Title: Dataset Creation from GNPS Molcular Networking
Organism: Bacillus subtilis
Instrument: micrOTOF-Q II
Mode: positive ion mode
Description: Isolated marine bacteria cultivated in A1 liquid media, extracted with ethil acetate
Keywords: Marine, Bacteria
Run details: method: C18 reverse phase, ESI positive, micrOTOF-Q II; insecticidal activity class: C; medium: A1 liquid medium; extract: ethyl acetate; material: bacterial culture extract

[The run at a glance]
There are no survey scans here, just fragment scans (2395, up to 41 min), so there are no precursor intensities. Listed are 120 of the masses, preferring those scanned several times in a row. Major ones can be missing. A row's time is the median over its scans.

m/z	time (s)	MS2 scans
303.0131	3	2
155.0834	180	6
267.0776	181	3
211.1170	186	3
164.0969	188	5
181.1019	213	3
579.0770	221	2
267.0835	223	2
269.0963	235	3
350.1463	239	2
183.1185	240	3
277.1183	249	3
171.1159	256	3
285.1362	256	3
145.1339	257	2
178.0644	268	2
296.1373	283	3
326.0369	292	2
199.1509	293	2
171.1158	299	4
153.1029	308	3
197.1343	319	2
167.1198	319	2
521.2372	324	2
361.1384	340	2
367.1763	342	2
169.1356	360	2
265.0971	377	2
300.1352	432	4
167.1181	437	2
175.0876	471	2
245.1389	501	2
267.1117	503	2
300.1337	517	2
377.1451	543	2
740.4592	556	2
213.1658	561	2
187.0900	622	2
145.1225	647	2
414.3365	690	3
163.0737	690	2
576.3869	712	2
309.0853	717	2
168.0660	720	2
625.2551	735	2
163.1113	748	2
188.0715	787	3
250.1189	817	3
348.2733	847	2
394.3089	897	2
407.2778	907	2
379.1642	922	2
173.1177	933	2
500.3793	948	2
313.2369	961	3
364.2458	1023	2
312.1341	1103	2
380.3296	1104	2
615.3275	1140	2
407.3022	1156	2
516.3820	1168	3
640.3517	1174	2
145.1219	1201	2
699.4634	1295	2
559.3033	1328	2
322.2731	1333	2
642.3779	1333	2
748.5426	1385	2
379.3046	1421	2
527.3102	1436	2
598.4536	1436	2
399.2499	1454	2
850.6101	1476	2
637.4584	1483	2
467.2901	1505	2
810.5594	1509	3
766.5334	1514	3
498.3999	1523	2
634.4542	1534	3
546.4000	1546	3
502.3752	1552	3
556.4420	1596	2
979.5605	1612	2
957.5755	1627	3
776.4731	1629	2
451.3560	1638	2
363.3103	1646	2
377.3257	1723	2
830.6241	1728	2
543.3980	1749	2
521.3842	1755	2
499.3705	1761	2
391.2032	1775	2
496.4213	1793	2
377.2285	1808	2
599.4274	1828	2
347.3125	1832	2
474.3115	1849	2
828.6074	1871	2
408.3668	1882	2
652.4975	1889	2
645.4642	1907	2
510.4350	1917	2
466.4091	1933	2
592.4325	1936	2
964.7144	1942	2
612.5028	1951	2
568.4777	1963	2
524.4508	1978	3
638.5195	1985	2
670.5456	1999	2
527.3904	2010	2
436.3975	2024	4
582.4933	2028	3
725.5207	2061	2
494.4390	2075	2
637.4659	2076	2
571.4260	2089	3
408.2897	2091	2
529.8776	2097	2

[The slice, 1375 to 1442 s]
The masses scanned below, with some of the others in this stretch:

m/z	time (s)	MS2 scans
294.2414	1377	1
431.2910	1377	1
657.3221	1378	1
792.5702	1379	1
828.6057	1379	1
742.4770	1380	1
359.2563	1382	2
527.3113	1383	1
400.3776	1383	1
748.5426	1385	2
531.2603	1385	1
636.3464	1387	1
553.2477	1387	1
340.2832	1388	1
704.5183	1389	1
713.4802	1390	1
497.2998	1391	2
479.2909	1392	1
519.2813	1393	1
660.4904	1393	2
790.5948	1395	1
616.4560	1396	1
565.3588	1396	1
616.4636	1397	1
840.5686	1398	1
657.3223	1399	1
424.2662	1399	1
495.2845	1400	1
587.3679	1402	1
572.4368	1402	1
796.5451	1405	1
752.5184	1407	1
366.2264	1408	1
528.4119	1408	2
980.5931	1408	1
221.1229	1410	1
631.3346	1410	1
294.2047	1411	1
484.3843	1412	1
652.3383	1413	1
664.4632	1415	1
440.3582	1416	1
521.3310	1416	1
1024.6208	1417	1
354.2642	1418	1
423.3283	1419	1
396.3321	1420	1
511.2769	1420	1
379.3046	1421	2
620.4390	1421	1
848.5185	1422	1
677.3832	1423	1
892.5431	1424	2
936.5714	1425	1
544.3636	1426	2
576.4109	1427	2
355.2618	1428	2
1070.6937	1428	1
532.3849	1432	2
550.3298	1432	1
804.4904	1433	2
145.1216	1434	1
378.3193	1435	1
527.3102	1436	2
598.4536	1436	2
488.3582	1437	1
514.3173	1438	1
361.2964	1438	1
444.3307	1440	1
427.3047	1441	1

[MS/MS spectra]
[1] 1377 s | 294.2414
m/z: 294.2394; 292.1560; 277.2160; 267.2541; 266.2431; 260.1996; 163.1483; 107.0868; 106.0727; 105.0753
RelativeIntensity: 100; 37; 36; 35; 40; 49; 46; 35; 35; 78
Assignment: Losses from the precursor: CO to 266.2431. Fragments with one fitting formula: 163.1483 C12H19+.

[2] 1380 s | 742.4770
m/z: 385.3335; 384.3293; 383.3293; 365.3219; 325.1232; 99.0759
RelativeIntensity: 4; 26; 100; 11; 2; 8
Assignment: Ion C39H68NO12+, likely [M+NH4]+ of C39H64O12; structure open. Estimated probability 0.81. Class: Steroids and steroid derivatives.
Assigned peaks:
  365.3219 C27H41+
  383.3293 C27H43O+
Structure candidates for C39H64O12 [M+NH4]+, most likely first:
  0.24 1-Hydroxyvitamin D3 cellobioside, C=C1C(=CC=C2CCCC3(C)C2CCC3C(C)CCCC(C)C)CC(OC2OC(CO)C(OC3OC(CO)C(O)C(O)C3O)C(O)C2O)CC1O
  0.76 something else

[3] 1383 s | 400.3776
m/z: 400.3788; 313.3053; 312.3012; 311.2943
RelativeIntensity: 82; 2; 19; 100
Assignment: [M]+ of C24H50NO3; a weak lead is 2-hydroxyethyl-dimethyl-(2-octadecanoyloxyethyl)azanium, CCCCCCCCCCCCCCCCCC(=O)OCC[N+](C)(C)CCO or something close to it. Estimated probability 0.59.
Assigned peaks:
  311.2943 C20H39O2+ (loss of C4H11NO)
  400.3788 C24H50NO3+ (precursor)

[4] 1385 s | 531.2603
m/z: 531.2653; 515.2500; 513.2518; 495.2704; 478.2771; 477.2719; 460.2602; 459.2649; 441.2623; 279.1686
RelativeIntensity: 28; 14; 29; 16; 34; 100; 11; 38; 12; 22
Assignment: Ion C29H40ClN2O5+, likely [M+H]+ of C29H39ClN2O5; structure open. Estimated probability 0.85.
Assigned peaks:
  460.2602 C27H39ClNO3+ (loss of C2HNO2)
  477.2719 C29H37N2O4+
  513.2518 C29H38ClN2O4+ (loss of H2O)
  531.2653 C29H40ClN2O5+ (precursor)
Structure candidates for C29H39ClN2O5 [M+H]+, most likely first:
  0.09 Capsimycin D, CCC1C(C)CC2C3CC4C=CC(O)=C5C(=O)NC(CCCNC(=O)C=CCC4C3C(O)C(Cl)C12)C5=O
  0.09 pactamide F, CCC1CC2CC3C4CC=CC(=O)NCCCC5NC(=O)C(=C5O)C(=O)C=CC4CCC3C2C1(O)CCl
  0.82 something else

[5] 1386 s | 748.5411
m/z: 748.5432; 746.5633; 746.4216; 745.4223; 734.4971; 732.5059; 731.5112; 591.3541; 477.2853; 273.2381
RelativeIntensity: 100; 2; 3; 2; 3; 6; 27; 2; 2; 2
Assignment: Tentative formulas, best first: C42H74N3O8+ 0.10; C49H70N3O3+ 0.09. Losses from the precursor: NH3 to 731.5112.

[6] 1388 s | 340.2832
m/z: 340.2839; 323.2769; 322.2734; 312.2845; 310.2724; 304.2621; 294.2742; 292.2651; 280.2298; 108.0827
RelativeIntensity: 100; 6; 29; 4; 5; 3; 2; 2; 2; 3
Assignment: Best ion formula, uncertain: C20H38NO3+. Estimated probability 0.86.
Assigned peaks:
  292.2651 C19H34NO+ (loss of CH4O2)
  304.2621 C20H34NO+ (loss of 2 H2O)
  310.2724 C19H36NO2+ (loss of CH2O)
  322.2734 C20H36NO2+ (loss of H2O)
  340.2839 C20H38NO3+ (precursor)

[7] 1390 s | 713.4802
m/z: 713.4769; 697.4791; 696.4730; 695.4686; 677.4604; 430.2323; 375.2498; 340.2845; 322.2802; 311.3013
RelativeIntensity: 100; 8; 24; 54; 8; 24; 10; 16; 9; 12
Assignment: Losses from the precursor: H2O to 695.4686, 2 H2O to 677.4604.

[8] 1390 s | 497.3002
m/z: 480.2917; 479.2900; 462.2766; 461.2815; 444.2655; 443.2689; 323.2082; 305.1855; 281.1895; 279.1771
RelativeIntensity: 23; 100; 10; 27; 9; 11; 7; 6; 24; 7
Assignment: Ion C29H41N2O5+, likely [M+H]+ of C29H40N2O5; structure open. Estimated probability 0.72.
Assigned peaks:
  281.1895 C20H25O+
  323.2082 C21H27N2O+ (loss of C8H14O4)
  443.2689 C29H35N2O2+ (loss of 3 H2O)
  461.2815 C29H37N2O3+ (loss of 2 H2O)
  479.2900 C29H39N2O4+ (loss of H2O)

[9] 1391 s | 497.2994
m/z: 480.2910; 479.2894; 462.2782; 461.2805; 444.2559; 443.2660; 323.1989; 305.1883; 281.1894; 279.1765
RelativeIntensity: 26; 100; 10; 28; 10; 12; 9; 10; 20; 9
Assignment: Ion C29H41N2O5+, likely [M+H]+ of C29H40N2O5; structure open. Estimated probability 0.72.
Assigned peaks:
  281.1894 C20H25O+
  305.1883 C22H25O+ (loss of C7H16N2O4)
  323.1989 C22H27O2+ (loss of C7H14N2O3)
  443.2660 C29H35N2O2+ (loss of 3 H2O)
  444.2559 C29H34NO3+ (loss of 2 H2O + NH3)
  461.2805 C29H37N2O3+ (loss of 2 H2O)
  479.2894 C29H39N2O4+ (loss of H2O)

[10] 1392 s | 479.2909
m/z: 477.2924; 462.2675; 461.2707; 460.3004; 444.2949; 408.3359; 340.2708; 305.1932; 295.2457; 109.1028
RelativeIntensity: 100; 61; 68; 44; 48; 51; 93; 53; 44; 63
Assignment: Best ion formula, uncertain: C29H39N2O4+. Another ion of the same compound would help confirm this.

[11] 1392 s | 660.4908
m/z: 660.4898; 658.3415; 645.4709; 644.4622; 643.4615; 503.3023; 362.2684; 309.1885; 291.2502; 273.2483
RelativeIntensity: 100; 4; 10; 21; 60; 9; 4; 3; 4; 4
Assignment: [M+NH4]+ of C32H66O12; a weak lead is CCCCCCCCCCOCCOCCOCCOCCOCCOCCOCCOCCOCCOCCOCCO or something close to it. Estimated probability 0.55. Class: Organooxygen compounds.
Assigned peaks:
  291.2502 C16H35O4+
  309.1885 C14H29O7+
  362.2684 C22H36NO3+
  503.3023 C22H47O12+ (loss of C10H23N)
  643.4615 C32H67O12+ (loss of NH3)
  660.4898 C32H70NO12+ (precursor)

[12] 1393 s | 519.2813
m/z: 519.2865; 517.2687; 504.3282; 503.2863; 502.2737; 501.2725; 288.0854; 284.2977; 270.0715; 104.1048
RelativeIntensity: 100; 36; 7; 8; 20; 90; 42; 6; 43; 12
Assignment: Elutes with scan 8, and the two masses fit one molecule, C29H40N2O5, as [M+H]+ there and [M+Na]+ here. The ion is then C29H40N2NaO5+.
Assigned peaks:
  104.1048 C5H14NO+
  270.0715 C13H13NNaO4+
  501.2725 C29H38N2NaO4+ (loss of H2O)
  519.2865 C29H40N2NaO5+ (precursor)

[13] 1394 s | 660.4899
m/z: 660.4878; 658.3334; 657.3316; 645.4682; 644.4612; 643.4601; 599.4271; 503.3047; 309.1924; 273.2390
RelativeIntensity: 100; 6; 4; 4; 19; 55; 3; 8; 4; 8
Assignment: Best ion formula, uncertain: C32H70NO12+. Estimated probability 0.80.
Assigned peaks:
  273.2390 C16H33O3+
  503.3047 C22H47O12+ (loss of C10H23N)
  599.4271 C30H63O11+ (loss of C2H7NO)
  643.4601 C32H67O12+ (loss of NH3)
  660.4878 C32H70NO12+ (precursor)

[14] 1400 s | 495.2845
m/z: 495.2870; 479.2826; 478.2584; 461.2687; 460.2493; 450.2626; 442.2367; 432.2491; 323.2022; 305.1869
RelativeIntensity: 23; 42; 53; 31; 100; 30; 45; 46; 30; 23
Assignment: Best ion formula, uncertain: C29H39N2O5+. Estimated probability 0.59.
Assigned peaks:
  323.2022 C22H27O2+ (loss of C7H12N2O3)
  432.2491 C28H34NO3+ (loss of CH5NO2)
  442.2367 C29H32NO3+ (loss of 2 H2O + NH3)
  450.2626 C28H36NO4+ (loss of CH3NO)
  460.2493 C29H34NO4+ (loss of H2O + NH3)
  478.2584 C29H36NO5+ (loss of NH3)
  495.2870 C29H39N2O5+ (precursor)

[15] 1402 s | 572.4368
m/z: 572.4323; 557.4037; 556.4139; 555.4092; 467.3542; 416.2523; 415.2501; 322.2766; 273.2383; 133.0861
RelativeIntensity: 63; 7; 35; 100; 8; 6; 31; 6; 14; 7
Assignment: Ion C28H62NO10+, likely [M+NH4]+ of C28H58O10; structure open. Estimated probability 0.84. Class: Organooxygen compounds.
Assigned peaks:
  133.0861 C6H13O3+
  273.2383 C16H33O3+
  415.2501 C18H39O10+ (loss of C10H23N)
  467.3542 C24H51O8+ (loss of C4H11NO2)
  555.4092 C28H59O10+ (loss of NH3)
  572.4323 C28H62NO10+ (precursor)
Structure candidates for C28H58O10 [M+NH4]+, most likely first:
  0.49 CCCCCCCCCCOCCOCCOCCOCCOCCOCCOCCOCCOCCO
  0.04 CC(C)CCCCCCCOCCOCCOCCOCCOCCOCCOCCOCCOCCO
  0.47 something else

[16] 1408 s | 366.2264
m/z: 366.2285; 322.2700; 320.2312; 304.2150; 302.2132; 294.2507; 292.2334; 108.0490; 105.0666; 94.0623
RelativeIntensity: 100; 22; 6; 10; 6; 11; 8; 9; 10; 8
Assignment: Not annotated.

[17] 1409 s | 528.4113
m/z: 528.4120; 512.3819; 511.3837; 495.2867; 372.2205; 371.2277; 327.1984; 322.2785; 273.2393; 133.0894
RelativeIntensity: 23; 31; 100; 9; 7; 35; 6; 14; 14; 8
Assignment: The ion is C26H58NO9+. Estimated probability 1.00. Class: Organooxygen compounds.
Assigned peaks:
  273.2393 C16H33O3+
  327.1984 C14H31O8+
  371.2277 C16H35O9+ (loss of C10H23N)
  372.2205 C15H34NO9+ (loss of C11H24)
  511.3837 C26H55O9+ (loss of NH3)
  512.3819 C25H54NO9+ (loss of CH4)
  528.4120 C26H58NO9+ (precursor)

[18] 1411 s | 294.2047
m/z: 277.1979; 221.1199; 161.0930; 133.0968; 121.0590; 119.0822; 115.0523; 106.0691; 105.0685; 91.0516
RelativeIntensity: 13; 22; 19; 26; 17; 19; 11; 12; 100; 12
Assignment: The ion is C17H28NO3+. A better scan would help confirm this. Much of the strong signal is not assigned to this ion.

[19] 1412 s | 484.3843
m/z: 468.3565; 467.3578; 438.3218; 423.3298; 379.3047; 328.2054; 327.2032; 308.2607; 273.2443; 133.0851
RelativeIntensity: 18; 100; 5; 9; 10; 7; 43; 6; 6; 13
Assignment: Ion C24H54NO8+, likely [M+NH4]+ of C24H50O8; structure open. Estimated probability 0.96. Class: Organooxygen compounds.
Assigned peaks:
  133.0851 C6H13O3+
  327.2032 C14H31O8+ (loss of C10H23N)
  379.3047 C20H43O6+ (loss of C4H11NO2)
  423.3298 C22H47O7+ (loss of C2H7NO)
  467.3578 C24H51O8+ (loss of NH3)
Structure candidates for C24H50O8 [M+NH4]+, most likely first:
  0.49 CCCCCCCCCCOCCOCCOCCOCCOCCOCCOCCO
  0.10 CC(C)CCCCCCCOCCOCCOCCOCCOCCOCCOCCO
  0.41 something else

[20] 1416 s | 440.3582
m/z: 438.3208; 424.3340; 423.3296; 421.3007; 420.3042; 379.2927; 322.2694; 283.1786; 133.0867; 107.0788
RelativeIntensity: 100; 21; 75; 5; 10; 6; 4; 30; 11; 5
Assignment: Best ion formula, uncertain: C22H50NO7+. The call may need more than this one scan. Much of the strong signal is not assigned to this ion.

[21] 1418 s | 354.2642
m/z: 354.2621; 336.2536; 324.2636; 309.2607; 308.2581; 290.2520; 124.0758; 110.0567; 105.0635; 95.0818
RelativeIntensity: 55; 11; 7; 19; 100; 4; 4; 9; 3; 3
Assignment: The ion is C20H36NO4+. Estimated probability 0.98.
Assigned peaks:
  124.0758 C7H10NO+
  308.2581 C19H34NO2+ (loss of CH2O2)
  336.2536 C20H34NO3+ (loss of H2O)
  354.2621 C20H36NO4+ (precursor)

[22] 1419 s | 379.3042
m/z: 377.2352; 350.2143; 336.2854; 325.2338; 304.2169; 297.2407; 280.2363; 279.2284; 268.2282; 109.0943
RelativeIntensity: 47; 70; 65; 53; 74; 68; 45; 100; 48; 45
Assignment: Not annotated.

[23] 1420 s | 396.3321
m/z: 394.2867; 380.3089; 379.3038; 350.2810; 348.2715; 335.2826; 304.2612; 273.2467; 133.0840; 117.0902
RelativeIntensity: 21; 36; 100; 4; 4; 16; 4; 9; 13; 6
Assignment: Losses from the precursor: NH3 to 379.3038.

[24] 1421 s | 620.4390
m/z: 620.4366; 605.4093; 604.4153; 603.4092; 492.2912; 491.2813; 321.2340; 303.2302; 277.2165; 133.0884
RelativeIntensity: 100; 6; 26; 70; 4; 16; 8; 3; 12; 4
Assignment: Tentatively Igepal CA, CC(C)(C)CC(C)(C)c1ccc(OCCOCCOCCOCCOCCOCCOCCOCCOCCO)cc1 (C32H58O10, [M+NH4]+). Estimated probability 0.51.
Assigned peaks:
  277.2165 C18H29O2+
  303.2302 C20H31O2+
  491.2813 C24H43O10+ (loss of C8H19N)
  603.4092 C32H59O10+ (loss of NH3)
  620.4366 C32H62NO10+ (precursor)
Structure candidates for C32H58O10 [M+NH4]+, most likely first:
  0.51 Igepal CA, CC(C)(C)CC(C)(C)c1ccc(OCCOCCOCCOCCOCCOCCOCCOCCOCCO)cc1
  0.49 something else

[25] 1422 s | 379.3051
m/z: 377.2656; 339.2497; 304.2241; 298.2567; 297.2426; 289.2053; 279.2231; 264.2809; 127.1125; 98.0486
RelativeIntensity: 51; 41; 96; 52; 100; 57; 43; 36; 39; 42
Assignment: Best ion formula, uncertain: C20H43O6+. May be an in-source fragment. Much of the strong signal is not assigned to this ion.

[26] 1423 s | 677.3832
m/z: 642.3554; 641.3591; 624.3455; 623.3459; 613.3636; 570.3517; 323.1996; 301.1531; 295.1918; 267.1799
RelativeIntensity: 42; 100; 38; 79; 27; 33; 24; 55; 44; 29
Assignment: Losses from the precursor: 2 H2O to 641.3591, 3 H2O to 623.3459, CH2O2 + H2O to 613.3636.

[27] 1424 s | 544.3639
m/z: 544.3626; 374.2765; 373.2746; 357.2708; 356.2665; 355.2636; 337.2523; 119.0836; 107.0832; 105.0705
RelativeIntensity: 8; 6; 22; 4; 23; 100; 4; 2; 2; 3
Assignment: Ion C32H50NO6+, likely [M+NH4]+ of C32H46O6; structure open. Estimated probability 0.76. Class: Steroids and steroid derivatives.
Assigned peaks:
  355.2636 C24H35O2+ (loss of C8H15NO4)
  373.2746 C24H37O3+ (loss of C8H13NO3)
  544.3626 C32H50NO6+ (precursor)

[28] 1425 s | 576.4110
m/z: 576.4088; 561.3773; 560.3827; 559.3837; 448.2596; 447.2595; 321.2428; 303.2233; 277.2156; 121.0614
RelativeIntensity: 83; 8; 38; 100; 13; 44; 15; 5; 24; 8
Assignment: Best ion formula, uncertain: C30H58NO9+. Estimated probability 0.89.
Assigned peaks:
  277.2156 C18H29O2+
  447.2595 C22H39O9+ (loss of C8H19N)
  559.3837 C30H55O9+ (loss of NH3)
  560.3827 C29H54NO9+ (loss of CH4)
  576.4088 C30H58NO9+ (precursor)

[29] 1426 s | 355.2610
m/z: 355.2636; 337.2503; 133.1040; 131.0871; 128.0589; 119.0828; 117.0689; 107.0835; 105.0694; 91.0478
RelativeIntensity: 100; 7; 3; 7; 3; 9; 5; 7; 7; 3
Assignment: Best ion formula, uncertain: C24H35O2+. The call may need more than this one scan.

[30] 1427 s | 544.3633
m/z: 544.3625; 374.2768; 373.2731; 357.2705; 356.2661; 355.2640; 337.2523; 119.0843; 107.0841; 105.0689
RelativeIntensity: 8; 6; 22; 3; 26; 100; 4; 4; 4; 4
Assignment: Ion C32H50NO6+, likely [M+NH4]+ of C32H46O6; structure open. Estimated probability 0.76. Class: Steroids and steroid derivatives.
Assigned peaks:
  105.0689 C8H9+
  337.2523 C24H33O+
  355.2640 C24H35O2+ (loss of C8H15NO4)
  373.2731 C24H37O3+ (loss of C8H13NO3)
  544.3625 C32H50NO6+ (precursor)

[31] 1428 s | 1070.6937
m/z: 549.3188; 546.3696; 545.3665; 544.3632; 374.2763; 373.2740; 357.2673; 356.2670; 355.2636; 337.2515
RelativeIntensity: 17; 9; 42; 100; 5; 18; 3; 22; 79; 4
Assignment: Elutes with scan 27, and together they fit one molecule, C32H46O6, as [M+NH4]+ there and [2M+NH4]+ here. So this ion is probably C64H96NO12+.

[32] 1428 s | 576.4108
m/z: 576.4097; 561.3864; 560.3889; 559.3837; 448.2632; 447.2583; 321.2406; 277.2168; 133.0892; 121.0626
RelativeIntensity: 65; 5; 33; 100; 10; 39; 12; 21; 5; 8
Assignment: Tentatively Anapoe-X-114, CC(C)(C)CC(C)(C)c1ccc(OCCOCCOCCOCCOCCOCCOCCOCCO)cc1 (C30H54O9, [M+NH4]+). Estimated probability 0.63.
Assigned peaks:
  121.0626 C8H9O+
  277.2168 C18H29O2+
  447.2583 C22H39O9+ (loss of C8H19N)
  559.3837 C30H55O9+ (loss of NH3)
  576.4097 C30H58NO9+ (precursor)
Structure candidates for C30H54O9 [M+NH4]+, most likely first:
  0.63 Anapoe-X-114, CC(C)(C)CC(C)(C)c1ccc(OCCOCCOCCOCCOCCOCCOCCOCCO)cc1
  0.37 something else

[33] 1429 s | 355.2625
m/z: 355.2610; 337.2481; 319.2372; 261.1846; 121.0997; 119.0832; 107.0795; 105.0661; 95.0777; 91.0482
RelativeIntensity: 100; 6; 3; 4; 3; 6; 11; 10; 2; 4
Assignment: Best ion formula, uncertain: C24H35O2+. The call may need more than this one scan.

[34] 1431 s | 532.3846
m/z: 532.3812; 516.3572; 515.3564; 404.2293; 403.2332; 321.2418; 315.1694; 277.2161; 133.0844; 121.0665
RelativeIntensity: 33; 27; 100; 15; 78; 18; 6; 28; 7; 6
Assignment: Tentatively CC(C)(C)CC(C)(C)c1ccc(OCCOCCOCCOCCOCCOCCOCCO)cc1 (C28H50O8, [M+NH4]+). Estimated probability 0.62. Class: Benzene and substituted derivatives.
Assigned peaks:
  277.2161 C18H29O2+
  403.2332 C20H35O8+ (loss of C8H19N)
  404.2293 C19H34NO8+ (loss of C9H20)
  515.3564 C28H51O8+ (loss of NH3)
  532.3812 C28H54NO8+ (precursor)
Structure candidates for C28H50O8 [M+NH4]+, most likely first:
  0.62 CC(C)(C)CC(C)(C)c1ccc(OCCOCCOCCOCCOCCOCCOCCO)cc1
  0.03 CCCCCC(C)(C)c1ccc(OCCOCCOCCOCCOCCOCCOCCO)cc1
  0.35 something else

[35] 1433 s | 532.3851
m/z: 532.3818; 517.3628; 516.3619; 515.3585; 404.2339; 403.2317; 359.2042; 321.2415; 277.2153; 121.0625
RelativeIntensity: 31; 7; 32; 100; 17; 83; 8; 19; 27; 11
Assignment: Tentatively CC(C)(C)CC(C)(C)c1ccc(OCCOCCOCCOCCOCCOCCOCCO)cc1 (C28H50O8, [M+NH4]+). Estimated probability 0.63. Class: Benzene and substituted derivatives.
Assigned peaks:
  121.0625 C8H9O+
  277.2153 C18H29O2+
  359.2042 C18H31O7+ (loss of C10H23NO)
  403.2317 C20H35O8+ (loss of C8H19N)
  515.3585 C28H51O8+ (loss of NH3)
  532.3818 C28H54NO8+ (precursor)
Structure candidates for C28H50O8 [M+NH4]+, most likely first:
  0.63 CC(C)(C)CC(C)(C)c1ccc(OCCOCCOCCOCCOCCOCCOCCO)cc1
  0.03 CCCCCC(C)(C)c1ccc(OCCOCCOCCOCCOCCOCCOCCO)cc1
  0.34 something else

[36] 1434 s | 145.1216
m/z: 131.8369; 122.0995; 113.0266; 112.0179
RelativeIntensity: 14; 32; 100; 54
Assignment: Best ion formula, uncertain: C8H17O2+. Much of the strong signal is not assigned to this ion.

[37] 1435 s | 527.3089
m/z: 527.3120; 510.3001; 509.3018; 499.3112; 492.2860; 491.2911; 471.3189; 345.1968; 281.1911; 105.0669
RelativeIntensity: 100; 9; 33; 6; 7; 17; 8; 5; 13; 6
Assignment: Losses from the precursor: CO to 499.3112.

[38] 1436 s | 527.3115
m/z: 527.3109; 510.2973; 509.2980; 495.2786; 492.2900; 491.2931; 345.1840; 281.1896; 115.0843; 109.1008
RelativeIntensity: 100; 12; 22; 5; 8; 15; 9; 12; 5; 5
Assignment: Best ion formula, uncertain: C30H43N2O6+. Estimated probability 0.55.
Assigned peaks:
  109.1008 C8H13+
  281.1896 C20H25O+
  491.2931 C30H39N2O4+ (loss of 2 H2O)
  495.2786 C29H39N2O5+ (loss of CH4O)
  509.2980 C30H41N2O5+ (loss of H2O)
  527.3109 C30H43N2O6+ (precursor)

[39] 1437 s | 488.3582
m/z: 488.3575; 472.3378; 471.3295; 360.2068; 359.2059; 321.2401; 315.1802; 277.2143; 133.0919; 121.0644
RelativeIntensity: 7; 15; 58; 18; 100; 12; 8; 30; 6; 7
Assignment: Likely CC(C)(C)CC(C)(C)c1ccc(OCCOCCOCCOCCOCCOCCO)cc1 (C26H46O7, [M+NH4]+). Estimated probability 0.73. Class: Benzene and substituted derivatives.
Assigned peaks:
  121.0644 C8H9O+
  315.1802 C16H27O6+ (loss of C10H23NO)
  359.2059 C18H31O7+ (piece *c1ccc(OCCOCCOCCOCCOCCOCCO)cc1)
  471.3295 C26H47O7+ (loss of NH3)
  488.3575 C26H50NO7+ (precursor)
Structure candidates for C26H46O7 [M+NH4]+, most likely first:
  0.73 CC(C)(C)CC(C)(C)c1ccc(OCCOCCOCCOCCOCCOCCO)cc1
  0.27 something else

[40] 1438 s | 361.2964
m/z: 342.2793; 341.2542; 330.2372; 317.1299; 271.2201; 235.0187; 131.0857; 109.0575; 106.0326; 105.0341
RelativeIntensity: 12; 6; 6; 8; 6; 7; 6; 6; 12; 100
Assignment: Tentative formulas, best first: C20H41O5+ 0.11.

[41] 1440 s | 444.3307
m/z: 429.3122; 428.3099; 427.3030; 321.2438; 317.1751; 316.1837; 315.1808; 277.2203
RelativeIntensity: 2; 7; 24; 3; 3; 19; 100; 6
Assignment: Likely CC(C)(C)CC(C)(C)c1ccc(OCCOCCOCCOCCOCCO)cc1 (C24H42O6, [M+NH4]+). Estimated probability 0.73.
Assigned peaks:
  315.1808 C16H27O6+ (piece *c1ccc(OCCOCCOCCOCCOCCO)cc1)
  427.3030 C24H43O6+ (loss of NH3)
Structure candidates for C24H42O6 [M+NH4]+, most likely first:
  0.73 CC(C)(C)CC(C)(C)c1ccc(OCCOCCOCCOCCOCCO)cc1
  0.27 something else

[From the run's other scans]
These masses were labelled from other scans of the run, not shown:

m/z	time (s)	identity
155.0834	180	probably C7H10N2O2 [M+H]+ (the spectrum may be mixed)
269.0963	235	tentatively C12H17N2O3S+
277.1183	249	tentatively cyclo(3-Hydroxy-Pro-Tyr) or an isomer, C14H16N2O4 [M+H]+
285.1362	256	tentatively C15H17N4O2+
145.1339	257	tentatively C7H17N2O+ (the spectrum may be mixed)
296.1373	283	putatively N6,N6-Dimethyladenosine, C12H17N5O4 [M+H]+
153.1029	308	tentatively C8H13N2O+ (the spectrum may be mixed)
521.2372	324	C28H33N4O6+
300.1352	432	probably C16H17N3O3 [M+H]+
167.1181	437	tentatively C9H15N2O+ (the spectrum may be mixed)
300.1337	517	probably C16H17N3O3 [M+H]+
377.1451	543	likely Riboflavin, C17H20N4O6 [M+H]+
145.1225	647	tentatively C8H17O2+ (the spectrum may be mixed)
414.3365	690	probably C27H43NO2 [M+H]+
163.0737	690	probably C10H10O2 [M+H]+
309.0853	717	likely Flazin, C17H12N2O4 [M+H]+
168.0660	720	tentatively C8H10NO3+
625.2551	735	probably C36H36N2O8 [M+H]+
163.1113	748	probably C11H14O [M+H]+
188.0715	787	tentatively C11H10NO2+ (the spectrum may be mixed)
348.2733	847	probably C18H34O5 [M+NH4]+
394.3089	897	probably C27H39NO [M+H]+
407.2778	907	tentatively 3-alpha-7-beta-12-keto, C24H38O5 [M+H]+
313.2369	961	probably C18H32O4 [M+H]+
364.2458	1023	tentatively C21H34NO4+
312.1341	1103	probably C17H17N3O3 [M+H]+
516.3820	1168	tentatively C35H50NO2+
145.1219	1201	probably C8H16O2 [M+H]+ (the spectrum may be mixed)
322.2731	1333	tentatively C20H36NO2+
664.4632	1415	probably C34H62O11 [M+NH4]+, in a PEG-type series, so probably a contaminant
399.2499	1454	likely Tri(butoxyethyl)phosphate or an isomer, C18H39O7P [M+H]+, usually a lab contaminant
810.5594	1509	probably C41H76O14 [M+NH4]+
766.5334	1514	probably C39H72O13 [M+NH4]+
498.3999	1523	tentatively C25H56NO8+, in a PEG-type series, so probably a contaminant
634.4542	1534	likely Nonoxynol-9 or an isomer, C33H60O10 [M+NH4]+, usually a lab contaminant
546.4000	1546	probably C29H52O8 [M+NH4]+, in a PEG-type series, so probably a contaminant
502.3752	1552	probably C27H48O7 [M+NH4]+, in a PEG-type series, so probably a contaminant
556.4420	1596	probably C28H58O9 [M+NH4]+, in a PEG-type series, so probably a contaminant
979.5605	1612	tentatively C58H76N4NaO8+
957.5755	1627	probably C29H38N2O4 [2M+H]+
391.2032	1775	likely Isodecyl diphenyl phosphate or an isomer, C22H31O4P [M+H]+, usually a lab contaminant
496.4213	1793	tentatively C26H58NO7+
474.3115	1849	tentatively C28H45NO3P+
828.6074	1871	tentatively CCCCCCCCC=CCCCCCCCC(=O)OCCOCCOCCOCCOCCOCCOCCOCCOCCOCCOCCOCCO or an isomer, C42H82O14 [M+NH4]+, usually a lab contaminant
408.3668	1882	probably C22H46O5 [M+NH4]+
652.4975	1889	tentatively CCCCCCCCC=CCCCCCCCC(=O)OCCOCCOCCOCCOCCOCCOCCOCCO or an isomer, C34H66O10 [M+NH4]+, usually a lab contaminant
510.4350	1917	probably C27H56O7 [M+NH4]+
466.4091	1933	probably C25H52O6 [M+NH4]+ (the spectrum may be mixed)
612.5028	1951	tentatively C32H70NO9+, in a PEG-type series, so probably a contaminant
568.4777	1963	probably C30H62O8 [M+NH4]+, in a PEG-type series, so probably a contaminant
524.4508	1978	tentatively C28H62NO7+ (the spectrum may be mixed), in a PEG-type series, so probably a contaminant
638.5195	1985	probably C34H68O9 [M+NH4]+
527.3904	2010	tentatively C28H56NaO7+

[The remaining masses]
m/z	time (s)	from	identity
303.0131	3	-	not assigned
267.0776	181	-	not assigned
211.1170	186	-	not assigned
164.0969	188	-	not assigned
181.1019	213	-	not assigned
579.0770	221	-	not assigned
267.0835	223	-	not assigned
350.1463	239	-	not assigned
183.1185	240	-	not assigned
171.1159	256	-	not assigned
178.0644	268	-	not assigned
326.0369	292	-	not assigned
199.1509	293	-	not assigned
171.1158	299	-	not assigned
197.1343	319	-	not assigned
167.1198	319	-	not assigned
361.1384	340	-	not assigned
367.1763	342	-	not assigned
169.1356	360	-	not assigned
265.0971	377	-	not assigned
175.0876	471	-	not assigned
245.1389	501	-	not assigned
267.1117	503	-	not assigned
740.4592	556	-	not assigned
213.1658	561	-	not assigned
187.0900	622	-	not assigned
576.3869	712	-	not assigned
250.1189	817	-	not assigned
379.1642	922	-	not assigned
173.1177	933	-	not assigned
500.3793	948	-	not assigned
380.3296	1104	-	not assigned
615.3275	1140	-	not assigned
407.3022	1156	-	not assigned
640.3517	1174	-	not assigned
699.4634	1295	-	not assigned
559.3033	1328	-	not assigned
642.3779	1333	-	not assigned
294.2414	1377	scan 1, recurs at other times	not assigned (perhaps background, or a peak's tail)
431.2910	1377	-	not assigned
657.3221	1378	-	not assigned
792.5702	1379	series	probably an ethoxylated polymer, in a series 44.026 Da apart in neutral mass
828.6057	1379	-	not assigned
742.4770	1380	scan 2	probably C39H64O12 [M+NH4]+
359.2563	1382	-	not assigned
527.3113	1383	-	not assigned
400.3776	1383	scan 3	tentatively 2-hydroxyethyl-dimethyl-(2-octadecanoyloxyethyl)azanium or an isomer, C24H50NO3 [M]+, usually a lab contaminant
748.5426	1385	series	probably an ethoxylated polymer, in a series 44.026 Da apart in neutral mass
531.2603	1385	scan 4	probably C29H39ClN2O5 [M+H]+
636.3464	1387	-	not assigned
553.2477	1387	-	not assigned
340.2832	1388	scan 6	tentatively C20H38NO3+
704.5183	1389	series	probably an ethoxylated polymer, in a series 44.026 Da apart in neutral mass
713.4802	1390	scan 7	not assigned
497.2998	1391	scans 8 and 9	probably C29H40N2O5 [M+H]+
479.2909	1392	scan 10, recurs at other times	tentatively C29H39N2O4+ (perhaps background, or a peak's tail)
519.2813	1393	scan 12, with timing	probably [M+Na]+ of the molecule that gives 497.2998 (C29H40N2O5)
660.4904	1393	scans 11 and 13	tentatively CCCCCCCCCCOCCOCCOCCOCCOCCOCCOCCOCCOCCOCCOCCO or an isomer, C32H66O12 [M+NH4]+, usually a lab contaminant
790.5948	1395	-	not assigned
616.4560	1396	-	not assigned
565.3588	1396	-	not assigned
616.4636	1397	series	probably an ethoxylated polymer, in a series 44.026 Da apart in neutral mass
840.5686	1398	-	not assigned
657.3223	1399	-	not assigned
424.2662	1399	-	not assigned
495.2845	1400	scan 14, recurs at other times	tentatively C29H39N2O5+ (perhaps background, or a peak's tail)
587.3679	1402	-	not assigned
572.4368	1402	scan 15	probably C28H58O10 [M+NH4]+, in a PEG-type series, so probably a contaminant
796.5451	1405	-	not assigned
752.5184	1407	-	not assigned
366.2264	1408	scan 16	not assigned
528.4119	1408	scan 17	C26H58NO9+, in a PEG-type series, so probably a contaminant
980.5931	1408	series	probably an ethoxylated polymer, in a series 44.026 Da apart in neutral mass
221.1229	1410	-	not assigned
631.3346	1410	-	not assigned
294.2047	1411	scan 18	probably C17H28NO3+ (the spectrum may be mixed)
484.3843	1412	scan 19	probably C24H50O8 [M+NH4]+
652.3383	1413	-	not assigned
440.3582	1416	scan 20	tentatively C22H50NO7+ (the spectrum may be mixed)
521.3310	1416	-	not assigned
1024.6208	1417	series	probably an ethoxylated polymer, in a series 44.026 Da apart in neutral mass
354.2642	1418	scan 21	C20H36NO4+
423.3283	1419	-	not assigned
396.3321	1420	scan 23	not assigned
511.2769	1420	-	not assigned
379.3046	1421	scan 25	tentatively C20H43O6+ (the spectrum may be mixed)
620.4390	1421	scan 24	tentatively Igepal CA, C32H58O10 [M+NH4]+, usually a lab contaminant
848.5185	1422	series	probably an ethoxylated polymer, in a series 44.026 Da apart in neutral mass
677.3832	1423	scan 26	not assigned
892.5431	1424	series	probably an ethoxylated polymer, in a series 44.026 Da apart in neutral mass
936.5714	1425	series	probably an ethoxylated polymer, in a series 44.026 Da apart in neutral mass
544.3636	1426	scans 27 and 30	probably C32H46O6 [M+NH4]+
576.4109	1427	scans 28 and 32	tentatively Anapoe-X-114, C30H54O9 [M+NH4]+, usually a lab contaminant
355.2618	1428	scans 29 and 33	tentatively C24H35O2+
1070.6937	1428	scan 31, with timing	probably [2M+NH4]+ of the molecule that gives 544.3636 (C32H46O6)
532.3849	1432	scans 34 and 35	tentatively CC(C)(C)CC(C)(C)c1ccc(OCCOCCOCCOCCOCCOCCOCCO)cc1, C28H50O8 [M+NH4]+, usually a lab contaminant
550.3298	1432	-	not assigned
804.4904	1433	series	probably an ethoxylated polymer, in a series 44.026 Da apart in neutral mass
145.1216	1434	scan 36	tentatively C8H17O2+ (the spectrum may be mixed)
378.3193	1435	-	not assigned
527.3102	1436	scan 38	tentatively C30H43N2O6+
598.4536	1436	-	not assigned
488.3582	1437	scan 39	likely CC(C)(C)CC(C)(C)c1ccc(OCCOCCOCCOCCOCCOCCO)cc1, C26H46O7 [M+NH4]+, usually a lab contaminant
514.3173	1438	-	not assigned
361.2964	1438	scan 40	not assigned
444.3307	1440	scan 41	likely CC(C)(C)CC(C)(C)c1ccc(OCCOCCOCCOCCOCCO)cc1, C24H42O6 [M+NH4]+, usually a lab contaminant
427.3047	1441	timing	probably [M+H]+ of the molecule that gives 444.3307 (likely CC(C)(C)CC(C)(C)c1ccc(OCCOCCOCCOCCOCCO)cc1), usually a lab contaminant
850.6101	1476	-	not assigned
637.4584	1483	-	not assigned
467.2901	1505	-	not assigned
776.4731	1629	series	probably an ethoxylated polymer, in a series 44.026 Da apart in neutral mass
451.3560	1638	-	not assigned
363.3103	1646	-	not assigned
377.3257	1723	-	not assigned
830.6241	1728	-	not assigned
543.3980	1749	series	probably an ethoxylated polymer, in a series 44.026 Da apart in neutral mass
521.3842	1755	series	probably an ethoxylated polymer, in a series 44.026 Da apart in neutral mass
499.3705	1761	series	probably an ethoxylated polymer, in a series 44.026 Da apart in neutral mass
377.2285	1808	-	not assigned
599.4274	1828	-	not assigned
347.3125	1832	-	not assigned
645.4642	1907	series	probably an ethoxylated polymer, in a series 44.026 Da apart in neutral mass
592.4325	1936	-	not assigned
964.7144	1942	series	probably an ethoxylated polymer, in a series 44.026 Da apart in neutral mass
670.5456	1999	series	probably an ethoxylated polymer, in a series 44.026 Da apart in neutral mass
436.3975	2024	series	probably an ethoxylated polymer, in a series 44.026 Da apart in neutral mass
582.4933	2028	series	probably an ethoxylated polymer, in a series 44.026 Da apart in neutral mass
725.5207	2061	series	probably an ethoxylated polymer, in a series 44.026 Da apart in neutral mass
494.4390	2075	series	probably an ethoxylated polymer, in a series 44.026 Da apart in neutral mass
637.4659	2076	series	probably an ethoxylated polymer, in a series 44.026 Da apart in neutral mass
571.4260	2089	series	probably an ethoxylated polymer, in a series 44.026 Da apart in neutral mass
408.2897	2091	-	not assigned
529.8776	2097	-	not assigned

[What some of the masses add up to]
- At 1391 s, 2 masses probably come from one molecule, C29H40N2O5: 497.2998 [M+H]+ and 519.2813 [M+Na]+.
- At 1426 s, 2 masses probably come from one molecule, C32H46O6: 544.3636 [M+NH4]+ and 1070.6937 [2M+NH4]+.
- At 1440 s, 2 masses probably come from one molecule, likely CC(C)(C)CC(C)(C)c1ccc(OCCOCCOCCOCCOCCO)cc1 (C24H42O6), usually a lab contaminant: 444.3307 [M+NH4]+ and 427.3047 [M+H]+.